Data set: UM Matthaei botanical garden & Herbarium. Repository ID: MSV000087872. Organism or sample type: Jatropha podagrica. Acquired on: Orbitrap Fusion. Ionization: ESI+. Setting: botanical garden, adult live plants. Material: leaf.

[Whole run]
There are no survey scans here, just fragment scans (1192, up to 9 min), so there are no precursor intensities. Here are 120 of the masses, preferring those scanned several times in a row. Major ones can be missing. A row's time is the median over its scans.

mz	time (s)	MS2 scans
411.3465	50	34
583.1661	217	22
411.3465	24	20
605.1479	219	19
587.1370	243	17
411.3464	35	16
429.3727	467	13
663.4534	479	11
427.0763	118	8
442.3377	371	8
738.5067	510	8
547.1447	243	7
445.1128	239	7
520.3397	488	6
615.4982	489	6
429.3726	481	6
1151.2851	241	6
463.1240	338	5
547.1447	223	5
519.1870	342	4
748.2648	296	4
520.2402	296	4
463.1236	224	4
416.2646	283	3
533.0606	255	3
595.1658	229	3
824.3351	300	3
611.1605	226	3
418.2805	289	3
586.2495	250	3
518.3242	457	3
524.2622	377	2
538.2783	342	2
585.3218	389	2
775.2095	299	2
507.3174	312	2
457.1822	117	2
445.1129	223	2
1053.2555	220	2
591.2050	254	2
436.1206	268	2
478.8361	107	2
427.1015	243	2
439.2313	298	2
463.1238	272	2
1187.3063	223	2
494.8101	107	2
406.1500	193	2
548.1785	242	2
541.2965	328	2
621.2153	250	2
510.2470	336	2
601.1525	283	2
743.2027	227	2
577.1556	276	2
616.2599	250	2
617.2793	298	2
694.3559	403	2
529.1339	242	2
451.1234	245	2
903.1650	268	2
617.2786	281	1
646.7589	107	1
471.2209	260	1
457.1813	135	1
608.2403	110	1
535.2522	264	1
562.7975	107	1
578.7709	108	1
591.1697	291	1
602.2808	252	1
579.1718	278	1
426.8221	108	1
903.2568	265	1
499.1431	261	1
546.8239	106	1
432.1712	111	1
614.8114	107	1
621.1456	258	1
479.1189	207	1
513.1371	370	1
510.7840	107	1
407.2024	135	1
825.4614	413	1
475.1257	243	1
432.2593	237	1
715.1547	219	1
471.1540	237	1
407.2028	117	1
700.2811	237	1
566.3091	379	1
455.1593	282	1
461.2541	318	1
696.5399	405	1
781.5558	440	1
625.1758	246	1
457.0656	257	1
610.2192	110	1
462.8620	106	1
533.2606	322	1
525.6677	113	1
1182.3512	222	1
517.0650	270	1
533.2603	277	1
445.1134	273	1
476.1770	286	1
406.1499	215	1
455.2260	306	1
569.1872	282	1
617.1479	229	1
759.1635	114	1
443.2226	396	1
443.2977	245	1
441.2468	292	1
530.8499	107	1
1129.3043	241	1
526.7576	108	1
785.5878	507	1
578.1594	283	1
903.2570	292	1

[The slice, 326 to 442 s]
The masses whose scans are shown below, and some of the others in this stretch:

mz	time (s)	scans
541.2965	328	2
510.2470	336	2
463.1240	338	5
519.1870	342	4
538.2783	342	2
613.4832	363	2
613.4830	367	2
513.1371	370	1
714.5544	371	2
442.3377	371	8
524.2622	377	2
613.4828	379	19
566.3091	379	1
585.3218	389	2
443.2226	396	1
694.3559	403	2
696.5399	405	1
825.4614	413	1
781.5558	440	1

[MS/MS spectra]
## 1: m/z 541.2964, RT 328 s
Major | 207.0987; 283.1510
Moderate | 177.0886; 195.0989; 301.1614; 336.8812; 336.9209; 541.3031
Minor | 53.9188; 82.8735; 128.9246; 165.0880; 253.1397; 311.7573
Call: Tentative composition C26H46NaO10+. Another ion of the same compound would help confirm this.
Peaks:
- m/z 541.3031 C26H46NaO10+ (precursor)
- m/z 283.1510 C13H24NaO5+
- m/z 207.0987 C10H16NaO3+
- m/z 195.0989 C9H16NaO3+
- m/z 177.0886 C9H14NaO2+
- m/z 165.0880 C8H14NaO2+

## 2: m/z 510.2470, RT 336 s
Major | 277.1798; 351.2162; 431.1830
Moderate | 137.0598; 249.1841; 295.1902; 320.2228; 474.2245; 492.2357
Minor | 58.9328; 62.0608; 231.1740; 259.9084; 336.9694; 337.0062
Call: Precursor loses H2O to 492.2357. Tentative formulas, best first: C22H41NO10P+ 0.58; C27H37NNaO7+ 0.26; C24H41KNO8+ 0.16. Assuming C22H41NO10P+: assigned ions: 492.2357 C22H39NO9P+, 474.2245 C22H37NO8P+, 431.1830 C20H32O8P+, 351.2162 C20H31O5+, 320.2228 C19H30NO3+, 295.1902 C17H27O4+, 277.1798 C17H25O3+, 231.1740 C16H23O+, 137.0598 C8H9O2+, 62.0608 C2H8NO+.

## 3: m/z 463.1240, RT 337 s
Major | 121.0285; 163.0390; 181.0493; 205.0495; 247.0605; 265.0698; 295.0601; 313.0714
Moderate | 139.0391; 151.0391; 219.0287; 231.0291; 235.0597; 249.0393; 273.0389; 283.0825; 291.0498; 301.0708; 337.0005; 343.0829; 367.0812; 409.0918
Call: The ion is C22H23O11+.
Peaks:
- m/z 409.0918 C22H17O8+ (3 H2O lost)
- m/z 367.0812 C20H15O7+
- m/z 313.0714 C17H13O6+
- m/z 301.0708 C16H13O6+
- m/z 295.0601 C17H11O5+
- m/z 291.0498 C14H11O7+
- m/z 273.0389 C14H9O6+
- m/z 249.0393 C12H9O6+
- m/z 247.0605 C13H11O5+
- m/z 235.0597 C12H11O5+
- m/z 231.0291 C12H7O5+
- m/z 219.0287 C11H7O5+
- m/z 205.0495 C11H9O4+
- m/z 181.0493 C9H9O4+
- m/z 163.0390 C9H7O3+
- m/z 151.0391 C8H7O3+
- m/z 139.0391 C7H7O3+
- m/z 121.0285 C7H5O2+

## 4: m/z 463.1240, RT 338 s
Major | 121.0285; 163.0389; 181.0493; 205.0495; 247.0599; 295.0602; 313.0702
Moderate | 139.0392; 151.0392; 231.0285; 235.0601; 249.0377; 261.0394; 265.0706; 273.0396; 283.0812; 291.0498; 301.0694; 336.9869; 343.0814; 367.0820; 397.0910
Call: The ion is C22H23O11+.
Peaks:
- m/z 397.0910 C21H17O8+
- m/z 367.0820 C20H15O7+
- m/z 343.0814 C18H15O7+
- m/z 313.0702 C17H13O6+
- m/z 295.0602 C17H11O5+
- m/z 291.0498 C14H11O7+
- m/z 283.0812 C13H15O7+
- m/z 273.0396 C14H9O6+
- m/z 265.0706 C13H13O6+
- m/z 261.0394 C13H9O6+
- m/z 247.0599 C13H11O5+
- m/z 235.0601 C12H11O5+
- m/z 231.0285 C12H7O5+
- m/z 205.0495 C11H9O4+
- m/z 181.0493 C9H9O4+
- m/z 163.0389 C9H7O3+
- m/z 151.0392 C8H7O3+
- m/z 139.0392 C7H7O3+
- m/z 121.0285 C7H5O2+

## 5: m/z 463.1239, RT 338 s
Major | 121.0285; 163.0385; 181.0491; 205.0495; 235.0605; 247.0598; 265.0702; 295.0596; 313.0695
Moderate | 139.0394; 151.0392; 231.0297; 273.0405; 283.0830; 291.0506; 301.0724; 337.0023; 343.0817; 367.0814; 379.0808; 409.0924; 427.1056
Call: The ion is C22H23O11+.
Peaks:
- m/z 409.0924 C22H17O8+ (3 H2O lost)
- m/z 379.0808 C21H15O7+
- m/z 367.0814 C20H15O7+
- m/z 343.0817 C18H15O7+
- m/z 295.0596 C17H11O5+
- m/z 291.0506 C14H11O7+
- m/z 273.0405 C14H9O6+
- m/z 265.0702 C13H13O6+
- m/z 247.0598 C13H11O5+
- m/z 235.0605 C12H11O5+
- m/z 231.0297 C12H7O5+
- m/z 205.0495 C11H9O4+
- m/z 181.0491 C9H9O4+
- m/z 163.0385 C9H7O3+
- m/z 151.0392 C8H7O3+
- m/z 139.0394 C7H7O3+
- m/z 121.0285 C7H5O2+

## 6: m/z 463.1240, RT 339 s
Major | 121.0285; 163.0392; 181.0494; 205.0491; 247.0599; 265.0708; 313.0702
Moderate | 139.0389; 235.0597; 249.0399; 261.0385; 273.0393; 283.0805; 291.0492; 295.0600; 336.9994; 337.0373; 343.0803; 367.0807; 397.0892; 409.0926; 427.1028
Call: The ion is C22H23O11+.
Peaks:
- m/z 427.1028 C22H19O9+ (2 H2O lost)
- m/z 409.0926 C22H17O8+ (3 H2O lost)
- m/z 367.0807 C20H15O7+
- m/z 313.0702 C17H13O6+
- m/z 295.0600 C17H11O5+
- m/z 291.0492 C14H11O7+
- m/z 273.0393 C14H9O6+
- m/z 265.0708 C13H13O6+
- m/z 249.0399 C12H9O6+
- m/z 247.0599 C13H11O5+
- m/z 235.0597 C12H11O5+
- m/z 205.0491 C11H9O4+
- m/z 181.0494 C9H9O4+
- m/z 163.0392 C9H7O3+
- m/z 139.0389 C7H7O3+
- m/z 121.0285 C7H5O2+

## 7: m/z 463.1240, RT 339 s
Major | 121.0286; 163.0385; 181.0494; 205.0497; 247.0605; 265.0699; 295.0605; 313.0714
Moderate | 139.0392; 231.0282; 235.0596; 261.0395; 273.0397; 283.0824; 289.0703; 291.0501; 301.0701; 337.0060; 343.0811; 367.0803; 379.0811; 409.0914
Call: The ion is C22H23O11+.
Peaks:
- m/z 409.0914 C22H17O8+ (3 H2O lost)
- m/z 379.0811 C21H15O7+
- m/z 343.0811 C18H15O7+
- m/z 313.0714 C17H13O6+
- m/z 301.0701 C16H13O6+
- m/z 295.0605 C17H11O5+
- m/z 291.0501 C14H11O7+
- m/z 289.0703 C15H13O6+
- m/z 283.0824 C13H15O7+
- m/z 273.0397 C14H9O6+
- m/z 261.0395 C13H9O6+
- m/z 247.0605 C13H11O5+
- m/z 235.0596 C12H11O5+
- m/z 231.0282 C12H7O5+
- m/z 205.0497 C11H9O4+
- m/z 181.0494 C9H9O4+
- m/z 163.0385 C9H7O3+
- m/z 139.0392 C7H7O3+
- m/z 121.0286 C7H5O2+

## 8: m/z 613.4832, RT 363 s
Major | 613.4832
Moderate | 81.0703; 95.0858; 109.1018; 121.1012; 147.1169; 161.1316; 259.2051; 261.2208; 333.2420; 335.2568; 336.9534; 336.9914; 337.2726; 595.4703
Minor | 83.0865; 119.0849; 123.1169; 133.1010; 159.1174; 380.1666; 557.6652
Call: Likely formula C39H64O5 ([M+H]+, ion C39H65O5+). Likely class: Glycerolipids.
Peaks:
- m/z 613.4832 C39H65O5+ (precursor)
- m/z 333.2420 C21H33O3+
- m/z 261.2208 C18H29O+
- m/z 259.2051 C18H27O+
- m/z 159.1174 C12H15+
- m/z 147.1169 C11H15+
- m/z 133.1010 C10H13+
- m/z 123.1169 C9H15+
- m/z 121.1012 C9H13+
- m/z 119.0849 C9H11+
- m/z 109.1018 C8H13+
- m/z 95.0858 C7H11+
- m/z 83.0865 C6H11+
- m/z 81.0703 C6H9+

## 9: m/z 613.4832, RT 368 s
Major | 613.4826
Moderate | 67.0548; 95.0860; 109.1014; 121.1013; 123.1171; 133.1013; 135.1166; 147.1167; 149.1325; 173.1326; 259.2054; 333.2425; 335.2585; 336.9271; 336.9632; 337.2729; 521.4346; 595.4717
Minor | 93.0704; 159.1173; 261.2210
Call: Likely formula C39H64O5 ([M+H]+, ion C39H65O5+). Likely class: Glycerolipids.
Peaks:
- m/z 613.4826 C39H65O5+ (precursor)
- m/z 595.4717 C39H63O4+ (H2O lost)
- m/z 521.4346 C36H57O2+ (C3H8O3 lost)
- m/z 335.2585 C21H35O3+
- m/z 333.2425 C21H33O3+
- m/z 261.2210 C18H29O+
- m/z 259.2054 C18H27O+
- m/z 173.1326 C13H17+
- m/z 159.1173 C12H15+
- m/z 149.1325 C11H17+
- m/z 147.1167 C11H15+
- m/z 135.1166 C10H15+
- m/z 133.1013 C10H13+
- m/z 123.1171 C9H15+
- m/z 121.1013 C9H13+
- m/z 109.1014 C8H13+
- m/z 95.0860 C7H11+
- m/z 93.0704 C7H9+
- m/z 67.0548 C5H7+

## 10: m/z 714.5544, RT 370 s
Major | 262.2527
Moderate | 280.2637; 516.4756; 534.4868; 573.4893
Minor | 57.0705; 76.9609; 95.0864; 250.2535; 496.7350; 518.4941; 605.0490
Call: Likely formula C40H75NO9 ([M+H]+, ion C40H76NO9+). Likely class: Sphingolipids.
Peaks:
- m/z 573.4893 C37H65O4+
- m/z 518.4941 C34H64NO2+
- m/z 280.2637 C18H34NO+
- m/z 262.2527 C18H32N+
- m/z 250.2535 C17H32N+
- m/z 95.0864 C7H11+
- m/z 57.0705 C4H9+

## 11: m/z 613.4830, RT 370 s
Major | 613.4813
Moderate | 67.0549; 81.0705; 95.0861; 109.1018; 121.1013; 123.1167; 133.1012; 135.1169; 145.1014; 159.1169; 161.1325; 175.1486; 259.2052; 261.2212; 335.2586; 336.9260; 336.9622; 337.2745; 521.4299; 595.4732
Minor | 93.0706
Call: Likely formula C39H64O5 ([M+H]+, ion C39H65O5+). Likely class: Glycerolipids.
Peaks:
- m/z 613.4813 C39H65O5+ (precursor)
- m/z 595.4732 C39H63O4+ (H2O lost)
- m/z 337.2745 C21H37O3+
- m/z 335.2586 C21H35O3+
- m/z 261.2212 C18H29O+
- m/z 259.2052 C18H27O+
- m/z 175.1486 C13H19+
- m/z 161.1325 C12H17+
- m/z 159.1169 C12H15+
- m/z 145.1014 C11H13+
- m/z 135.1169 C10H15+
- m/z 133.1012 C10H13+
- m/z 123.1167 C9H15+
- m/z 121.1013 C9H13+
- m/z 109.1018 C8H13+
- m/z 95.0861 C7H11+
- m/z 93.0706 C7H9+
- m/z 81.0705 C6H9+
- m/z 67.0549 C5H7+

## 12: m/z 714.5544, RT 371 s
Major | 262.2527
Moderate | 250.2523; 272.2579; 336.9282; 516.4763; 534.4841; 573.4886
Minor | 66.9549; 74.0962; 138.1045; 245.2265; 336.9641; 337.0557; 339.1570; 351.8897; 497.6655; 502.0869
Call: Likely formula C40H75NO9 ([M+H]+, ion C40H76NO9+). Likely class: Sphingolipids.
Peaks:
- m/z 573.4886 C37H65O4+
- m/z 272.2579 C16H34NO2+
- m/z 262.2527 C18H32N+
- m/z 250.2523 C17H32N+
- m/z 245.2265 C18H29+
- m/z 74.0962 C4H12N+

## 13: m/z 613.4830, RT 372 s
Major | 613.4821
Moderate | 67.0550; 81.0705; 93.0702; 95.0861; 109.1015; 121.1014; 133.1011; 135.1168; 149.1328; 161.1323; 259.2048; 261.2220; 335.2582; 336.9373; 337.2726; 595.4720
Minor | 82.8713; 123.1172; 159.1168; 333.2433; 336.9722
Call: Likely formula C39H64O5 ([M+H]+, ion C39H65O5+). Likely class: Glycerolipids.
Peaks:
- m/z 613.4821 C39H65O5+ (precursor)
- m/z 595.4720 C39H63O4+ (H2O lost)
- m/z 335.2582 C21H35O3+
- m/z 333.2433 C21H33O3+
- m/z 261.2220 C18H29O+
- m/z 161.1323 C12H17+
- m/z 159.1168 C12H15+
- m/z 149.1328 C11H17+
- m/z 135.1168 C10H15+
- m/z 133.1011 C10H13+
- m/z 123.1172 C9H15+
- m/z 121.1014 C9H13+
- m/z 109.1015 C8H13+
- m/z 95.0861 C7H11+
- m/z 93.0702 C7H9+
- m/z 81.0705 C6H9+
- m/z 67.0550 C5H7+

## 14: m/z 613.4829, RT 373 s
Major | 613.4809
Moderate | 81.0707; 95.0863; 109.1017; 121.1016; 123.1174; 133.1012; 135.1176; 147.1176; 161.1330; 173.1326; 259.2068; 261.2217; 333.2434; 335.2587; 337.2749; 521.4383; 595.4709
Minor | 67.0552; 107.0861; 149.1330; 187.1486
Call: Likely formula C39H64O5 ([M+H]+, ion C39H65O5+). Likely class: Glycerolipids.
Peaks:
- m/z 613.4809 C39H65O5+ (precursor)
- m/z 595.4709 C39H63O4+ (H2O lost)
- m/z 337.2749 C21H37O3+
- m/z 335.2587 C21H35O3+
- m/z 333.2434 C21H33O3+
- m/z 261.2217 C18H29O+
- m/z 259.2068 C18H27O+
- m/z 187.1486 C14H19+
- m/z 173.1326 C13H17+
- m/z 161.1330 C12H17+
- m/z 149.1330 C11H17+
- m/z 147.1176 C11H15+
- m/z 135.1176 C10H15+
- m/z 133.1012 C10H13+
- m/z 123.1174 C9H15+
- m/z 121.1016 C9H13+
- m/z 109.1017 C8H13+
- m/z 107.0861 C8H11+
- m/z 95.0863 C7H11+
- m/z 81.0707 C6H9+
- m/z 67.0552 C5H7+

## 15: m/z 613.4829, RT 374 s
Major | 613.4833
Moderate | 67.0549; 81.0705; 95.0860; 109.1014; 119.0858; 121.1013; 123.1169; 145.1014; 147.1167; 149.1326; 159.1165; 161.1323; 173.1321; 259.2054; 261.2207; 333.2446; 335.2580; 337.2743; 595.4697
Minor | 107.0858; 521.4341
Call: Likely formula C39H64O5 ([M+H]+, ion C39H65O5+). Likely class: Glycerolipids.
Peaks:
- m/z 613.4833 C39H65O5+ (precursor)
- m/z 521.4341 C36H57O2+ (C3H8O3 lost)
- m/z 337.2743 C21H37O3+
- m/z 335.2580 C21H35O3+
- m/z 261.2207 C18H29O+
- m/z 259.2054 C18H27O+
- m/z 173.1321 C13H17+
- m/z 161.1323 C12H17+
- m/z 159.1165 C12H15+
- m/z 149.1326 C11H17+
- m/z 147.1167 C11H15+
- m/z 145.1014 C11H13+
- m/z 123.1169 C9H15+
- m/z 121.1013 C9H13+
- m/z 119.0858 C9H11+
- m/z 109.1014 C8H13+
- m/z 107.0858 C8H11+
- m/z 95.0860 C7H11+
- m/z 81.0705 C6H9+
- m/z 67.0549 C5H7+

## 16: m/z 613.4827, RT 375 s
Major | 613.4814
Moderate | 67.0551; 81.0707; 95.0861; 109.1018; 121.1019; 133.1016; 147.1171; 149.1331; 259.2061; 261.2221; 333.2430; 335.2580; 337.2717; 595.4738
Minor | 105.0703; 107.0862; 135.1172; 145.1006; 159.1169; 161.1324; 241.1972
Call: Tentative composition C39H65O5+.
Peaks:
- m/z 613.4814 C39H65O5+ (precursor)
- m/z 595.4738 C39H63O4+ (H2O lost)
- m/z 335.2580 C21H35O3+
- m/z 333.2430 C21H33O3+
- m/z 261.2221 C18H29O+
- m/z 259.2061 C18H27O+
- m/z 161.1324 C12H17+
- m/z 159.1169 C12H15+
- m/z 149.1331 C11H17+
- m/z 147.1171 C11H15+
- m/z 145.1006 C11H13+
- m/z 135.1172 C10H15+
- m/z 133.1016 C10H13+
- m/z 121.1019 C9H13+
- m/z 109.1018 C8H13+
- m/z 107.0862 C8H11+
- m/z 105.0703 C8H9+
- m/z 95.0861 C7H11+
- m/z 81.0707 C6H9+
- m/z 67.0551 C5H7+

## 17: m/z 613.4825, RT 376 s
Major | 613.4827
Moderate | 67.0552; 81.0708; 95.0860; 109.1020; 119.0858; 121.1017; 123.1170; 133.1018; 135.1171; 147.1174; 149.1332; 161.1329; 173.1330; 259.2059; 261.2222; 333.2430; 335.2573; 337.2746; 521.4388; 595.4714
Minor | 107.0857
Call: Likely formula C39H64O5 ([M+H]+, ion C39H65O5+). Likely class: Glycerolipids.
Peaks:
- m/z 613.4827 C39H65O5+ (precursor)
- m/z 595.4714 C39H63O4+ (H2O lost)
- m/z 337.2746 C21H37O3+
- m/z 335.2573 C21H35O3+
- m/z 333.2430 C21H33O3+
- m/z 261.2222 C18H29O+
- m/z 259.2059 C18H27O+
- m/z 173.1330 C13H17+
- m/z 161.1329 C12H17+
- m/z 149.1332 C11H17+
- m/z 147.1174 C11H15+
- m/z 135.1171 C10H15+
- m/z 133.1018 C10H13+
- m/z 123.1170 C9H15+
- m/z 121.1017 C9H13+
- m/z 119.0858 C9H11+
- m/z 109.1020 C8H13+
- m/z 107.0857 C8H11+
- m/z 95.0860 C7H11+
- m/z 81.0708 C6H9+
- m/z 67.0552 C5H7+

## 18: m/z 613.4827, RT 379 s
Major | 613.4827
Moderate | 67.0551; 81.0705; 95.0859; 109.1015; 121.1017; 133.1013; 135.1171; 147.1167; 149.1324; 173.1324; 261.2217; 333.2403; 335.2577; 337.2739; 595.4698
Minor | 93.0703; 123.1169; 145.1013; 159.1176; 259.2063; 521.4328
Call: Likely formula C39H64O5 ([M+H]+, ion C39H65O5+). Likely class: Glycerolipids.
Peaks:
- m/z 613.4827 C39H65O5+ (precursor)
- m/z 337.2739 C21H37O3+
- m/z 335.2577 C21H35O3+
- m/z 261.2217 C18H29O+
- m/z 259.2063 C18H27O+
- m/z 173.1324 C13H17+
- m/z 159.1176 C12H15+
- m/z 149.1324 C11H17+
- m/z 147.1167 C11H15+
- m/z 145.1013 C11H13+
- m/z 135.1171 C10H15+
- m/z 133.1013 C10H13+
- m/z 123.1169 C9H15+
- m/z 121.1017 C9H13+
- m/z 109.1015 C8H13+
- m/z 95.0859 C7H11+
- m/z 93.0703 C7H9+
- m/z 81.0705 C6H9+
- m/z 67.0551 C5H7+

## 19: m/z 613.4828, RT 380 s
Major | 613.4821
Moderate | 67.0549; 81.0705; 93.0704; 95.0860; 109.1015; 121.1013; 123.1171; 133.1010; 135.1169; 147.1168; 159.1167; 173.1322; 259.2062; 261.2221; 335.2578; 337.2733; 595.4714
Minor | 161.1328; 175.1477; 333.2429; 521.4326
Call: Likely formula C39H64O5 ([M+H]+, ion C39H65O5+). Likely class: Glycerolipids.
Peaks:
- m/z 613.4821 C39H65O5+ (precursor)
- m/z 595.4714 C39H63O4+ (H2O lost)
- m/z 337.2733 C21H37O3+
- m/z 335.2578 C21H35O3+
- m/z 333.2429 C21H33O3+
- m/z 261.2221 C18H29O+
- m/z 259.2062 C18H27O+
- m/z 175.1477 C13H19+
- m/z 173.1322 C13H17+
- m/z 161.1328 C12H17+
- m/z 159.1167 C12H15+
- m/z 147.1168 C11H15+
- m/z 135.1169 C10H15+
- m/z 133.1010 C10H13+
- m/z 123.1171 C9H15+
- m/z 121.1013 C9H13+
- m/z 109.1015 C8H13+
- m/z 95.0860 C7H11+
- m/z 93.0704 C7H9+
- m/z 81.0705 C6H9+
- m/z 67.0549 C5H7+

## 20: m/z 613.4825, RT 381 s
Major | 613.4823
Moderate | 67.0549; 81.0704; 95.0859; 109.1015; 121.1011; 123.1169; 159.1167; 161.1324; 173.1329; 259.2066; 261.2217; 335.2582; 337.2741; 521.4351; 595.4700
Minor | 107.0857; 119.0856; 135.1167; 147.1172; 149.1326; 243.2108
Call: Likely formula C39H64O5 ([M+H]+, ion C39H65O5+). Likely class: Glycerolipids.
Peaks:
- m/z 613.4823 C39H65O5+ (precursor)
- m/z 521.4351 C36H57O2+ (C3H8O3 lost)
- m/z 337.2741 C21H37O3+
- m/z 335.2582 C21H35O3+
- m/z 261.2217 C18H29O+
- m/z 259.2066 C18H27O+
- m/z 243.2108 C18H27+
- m/z 173.1329 C13H17+
- m/z 161.1324 C12H17+
- m/z 159.1167 C12H15+
- m/z 149.1326 C11H17+
- m/z 147.1172 C11H15+
- m/z 135.1167 C10H15+
- m/z 123.1169 C9H15+
- m/z 121.1011 C9H13+
- m/z 119.0856 C9H11+
- m/z 109.1015 C8H13+
- m/z 107.0857 C8H11+
- m/z 95.0859 C7H11+
- m/z 81.0704 C6H9+
- m/z 67.0549 C5H7+

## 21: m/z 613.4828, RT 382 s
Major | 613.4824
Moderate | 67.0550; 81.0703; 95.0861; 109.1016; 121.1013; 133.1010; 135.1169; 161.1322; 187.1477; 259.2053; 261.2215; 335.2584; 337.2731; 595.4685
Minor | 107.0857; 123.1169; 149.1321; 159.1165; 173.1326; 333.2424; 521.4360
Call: Likely formula C39H64O5 ([M+H]+, ion C39H65O5+). Likely class: Glycerolipids.
Peaks:
- m/z 613.4824 C39H65O5+ (precursor)
- m/z 521.4360 C36H57O2+ (C3H8O3 lost)
- m/z 337.2731 C21H37O3+
- m/z 335.2584 C21H35O3+
- m/z 333.2424 C21H33O3+
- m/z 261.2215 C18H29O+
- m/z 259.2053 C18H27O+
- m/z 187.1477 C14H19+
- m/z 173.1326 C13H17+
- m/z 161.1322 C12H17+
- m/z 159.1165 C12H15+
- m/z 149.1321 C11H17+
- m/z 135.1169 C10H15+
- m/z 133.1010 C10H13+
- m/z 123.1169 C9H15+
- m/z 121.1013 C9H13+
- m/z 109.1016 C8H13+
- m/z 107.0857 C8H11+
- m/z 95.0861 C7H11+
- m/z 81.0703 C6H9+
- m/z 67.0550 C5H7+

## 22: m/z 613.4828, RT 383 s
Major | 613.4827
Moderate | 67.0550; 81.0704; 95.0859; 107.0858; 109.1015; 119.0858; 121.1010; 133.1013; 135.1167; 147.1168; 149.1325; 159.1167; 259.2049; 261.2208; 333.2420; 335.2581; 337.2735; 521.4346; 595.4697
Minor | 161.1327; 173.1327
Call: Likely formula C39H64O5 ([M+H]+, ion C39H65O5+). Likely class: Glycerolipids.
Peaks:
- m/z 613.4827 C39H65O5+ (precursor)
- m/z 521.4346 C36H57O2+ (C3H8O3 lost)
- m/z 337.2735 C21H37O3+
- m/z 335.2581 C21H35O3+
- m/z 333.2420 C21H33O3+
- m/z 261.2208 C18H29O+
- m/z 259.2049 C18H27O+
- m/z 173.1327 C13H17+
- m/z 161.1327 C12H17+
- m/z 159.1167 C12H15+
- m/z 149.1325 C11H17+
- m/z 147.1168 C11H15+
- m/z 135.1167 C10H15+
- m/z 133.1013 C10H13+
- m/z 121.1010 C9H13+
- m/z 119.0858 C9H11+
- m/z 109.1015 C8H13+
- m/z 107.0858 C8H11+
- m/z 95.0859 C7H11+
- m/z 81.0704 C6H9+
- m/z 67.0550 C5H7+

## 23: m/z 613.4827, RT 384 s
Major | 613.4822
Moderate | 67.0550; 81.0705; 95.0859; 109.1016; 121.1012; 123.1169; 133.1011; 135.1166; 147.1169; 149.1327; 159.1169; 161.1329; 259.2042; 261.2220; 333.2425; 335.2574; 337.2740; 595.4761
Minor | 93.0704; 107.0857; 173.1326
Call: Likely formula C39H64O5 ([M+H]+, ion C39H65O5+). Likely class: Glycerolipids.
Peaks:
- m/z 613.4822 C39H65O5+ (precursor)
- m/z 337.2740 C21H37O3+
- m/z 335.2574 C21H35O3+
- m/z 333.2425 C21H33O3+
- m/z 261.2220 C18H29O+
- m/z 173.1326 C13H17+
- m/z 161.1329 C12H17+
- m/z 159.1169 C12H15+
- m/z 149.1327 C11H17+
- m/z 147.1169 C11H15+
- m/z 135.1166 C10H15+
- m/z 133.1011 C10H13+
- m/z 123.1169 C9H15+
- m/z 121.1012 C9H13+
- m/z 109.1016 C8H13+
- m/z 107.0857 C8H11+
- m/z 95.0859 C7H11+
- m/z 93.0704 C7H9+
- m/z 81.0705 C6H9+
- m/z 67.0550 C5H7+

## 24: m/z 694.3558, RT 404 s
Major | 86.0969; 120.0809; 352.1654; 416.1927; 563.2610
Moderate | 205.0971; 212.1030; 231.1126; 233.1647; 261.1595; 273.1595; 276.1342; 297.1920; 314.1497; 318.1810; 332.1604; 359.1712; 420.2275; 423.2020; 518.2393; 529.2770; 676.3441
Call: Likely formula C35H47N7O8 ([M+H]+, ion C35H48N7O8+). Likely class: Carboxylic acids and derivatives.
Peaks:
- m/z 676.3441 C35H46N7O7+ (H2O lost)
- m/z 563.2610 C29H35N6O6+
- m/z 529.2770 C26H37N6O6+
- m/z 518.2393 C28H32N5O5+
- m/z 416.1927 C20H26N5O5+
- m/z 352.1654 C20H22N3O3+
- m/z 332.1604 C17H22N3O4+
- m/z 318.1810 C17H24N3O3+
- m/z 314.1497 C17H20N3O3+
- m/z 276.1342 C14H18N3O3+
- m/z 273.1595 C16H21N2O2+
- m/z 261.1595 C15H21N2O2+
- m/z 233.1647 C14H21N2O+
- m/z 231.1126 C13H15N2O2+
- m/z 212.1030 C9H14N3O3+
- m/z 205.0971 C11H13N2O2+
- m/z 120.0809 C8H10N+
- m/z 86.0969 C5H12N+

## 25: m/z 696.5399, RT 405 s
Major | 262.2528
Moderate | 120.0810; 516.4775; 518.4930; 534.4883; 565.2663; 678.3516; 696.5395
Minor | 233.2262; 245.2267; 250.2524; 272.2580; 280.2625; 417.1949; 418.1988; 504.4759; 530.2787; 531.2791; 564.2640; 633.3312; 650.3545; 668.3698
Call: The ion is C40H74NO8+. Likely class: Sphingolipids.
Peaks:
- m/z 696.5395 C40H74NO8+ (precursor)
- m/z 534.4883 C34H64NO3+
- m/z 518.4930 C34H64NO2+
- m/z 516.4775 C34H62NO2+
- m/z 272.2580 C16H34NO2+
- m/z 262.2528 C18H32N+
- m/z 250.2524 C17H32N+
- m/z 120.0810 C8H10N+

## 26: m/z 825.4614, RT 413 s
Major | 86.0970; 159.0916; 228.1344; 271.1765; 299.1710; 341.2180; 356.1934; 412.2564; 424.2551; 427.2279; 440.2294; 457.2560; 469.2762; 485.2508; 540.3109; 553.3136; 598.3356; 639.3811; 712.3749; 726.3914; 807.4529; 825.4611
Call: Tentative composition C40H61N10O9+.
Peaks:
- m/z 825.4611 C40H61N10O9+ (precursor)
- m/z 807.4529 C40H59N10O8+ (H2O lost)
- m/z 639.3811 C29H51N8O8+
- m/z 598.3356 C30H44N7O6+
- m/z 427.2279 C29H31O3+
- m/z 356.1934 C15H26N5O5+
- m/z 271.1765 C12H23N4O3+
- m/z 228.1344 C10H18N3O3+
- m/z 159.0916 C10H11N2+
- m/z 86.0970 C5H12N+

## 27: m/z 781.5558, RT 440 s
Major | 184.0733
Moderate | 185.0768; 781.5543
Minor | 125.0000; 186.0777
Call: Tentative composition C42H80NNaO8P+. The selected precursor is its M+1 isotope peak.

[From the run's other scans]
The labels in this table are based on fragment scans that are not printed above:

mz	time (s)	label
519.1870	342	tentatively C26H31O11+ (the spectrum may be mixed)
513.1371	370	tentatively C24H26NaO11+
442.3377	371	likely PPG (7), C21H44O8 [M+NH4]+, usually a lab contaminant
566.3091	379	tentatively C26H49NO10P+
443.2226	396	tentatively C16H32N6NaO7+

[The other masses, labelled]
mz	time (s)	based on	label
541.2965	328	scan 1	tentatively C26H46NaO10+
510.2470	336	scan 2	unlabelled
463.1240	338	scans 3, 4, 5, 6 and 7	C22H23O11+
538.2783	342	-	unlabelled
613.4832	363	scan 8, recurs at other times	probably C39H64O5 [M+H]+ (perhaps background, or a peak's tail)
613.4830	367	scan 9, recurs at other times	probably C39H64O5 [M+H]+ (perhaps background, or a peak's tail)
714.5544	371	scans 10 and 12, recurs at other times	probably C40H75NO9 [M+H]+ (perhaps background, or a peak's tail)
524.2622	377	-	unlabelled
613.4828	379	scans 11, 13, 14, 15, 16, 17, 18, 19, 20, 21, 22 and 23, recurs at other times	probably C39H64O5 [M+H]+ (perhaps background, or a peak's tail)
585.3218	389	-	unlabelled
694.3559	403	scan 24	probably C35H47N7O8 [M+H]+
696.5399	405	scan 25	C40H74NO8+
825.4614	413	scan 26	tentatively C40H61N10O9+
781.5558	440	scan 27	perhaps an isotope peak of C42H80NNaO8P+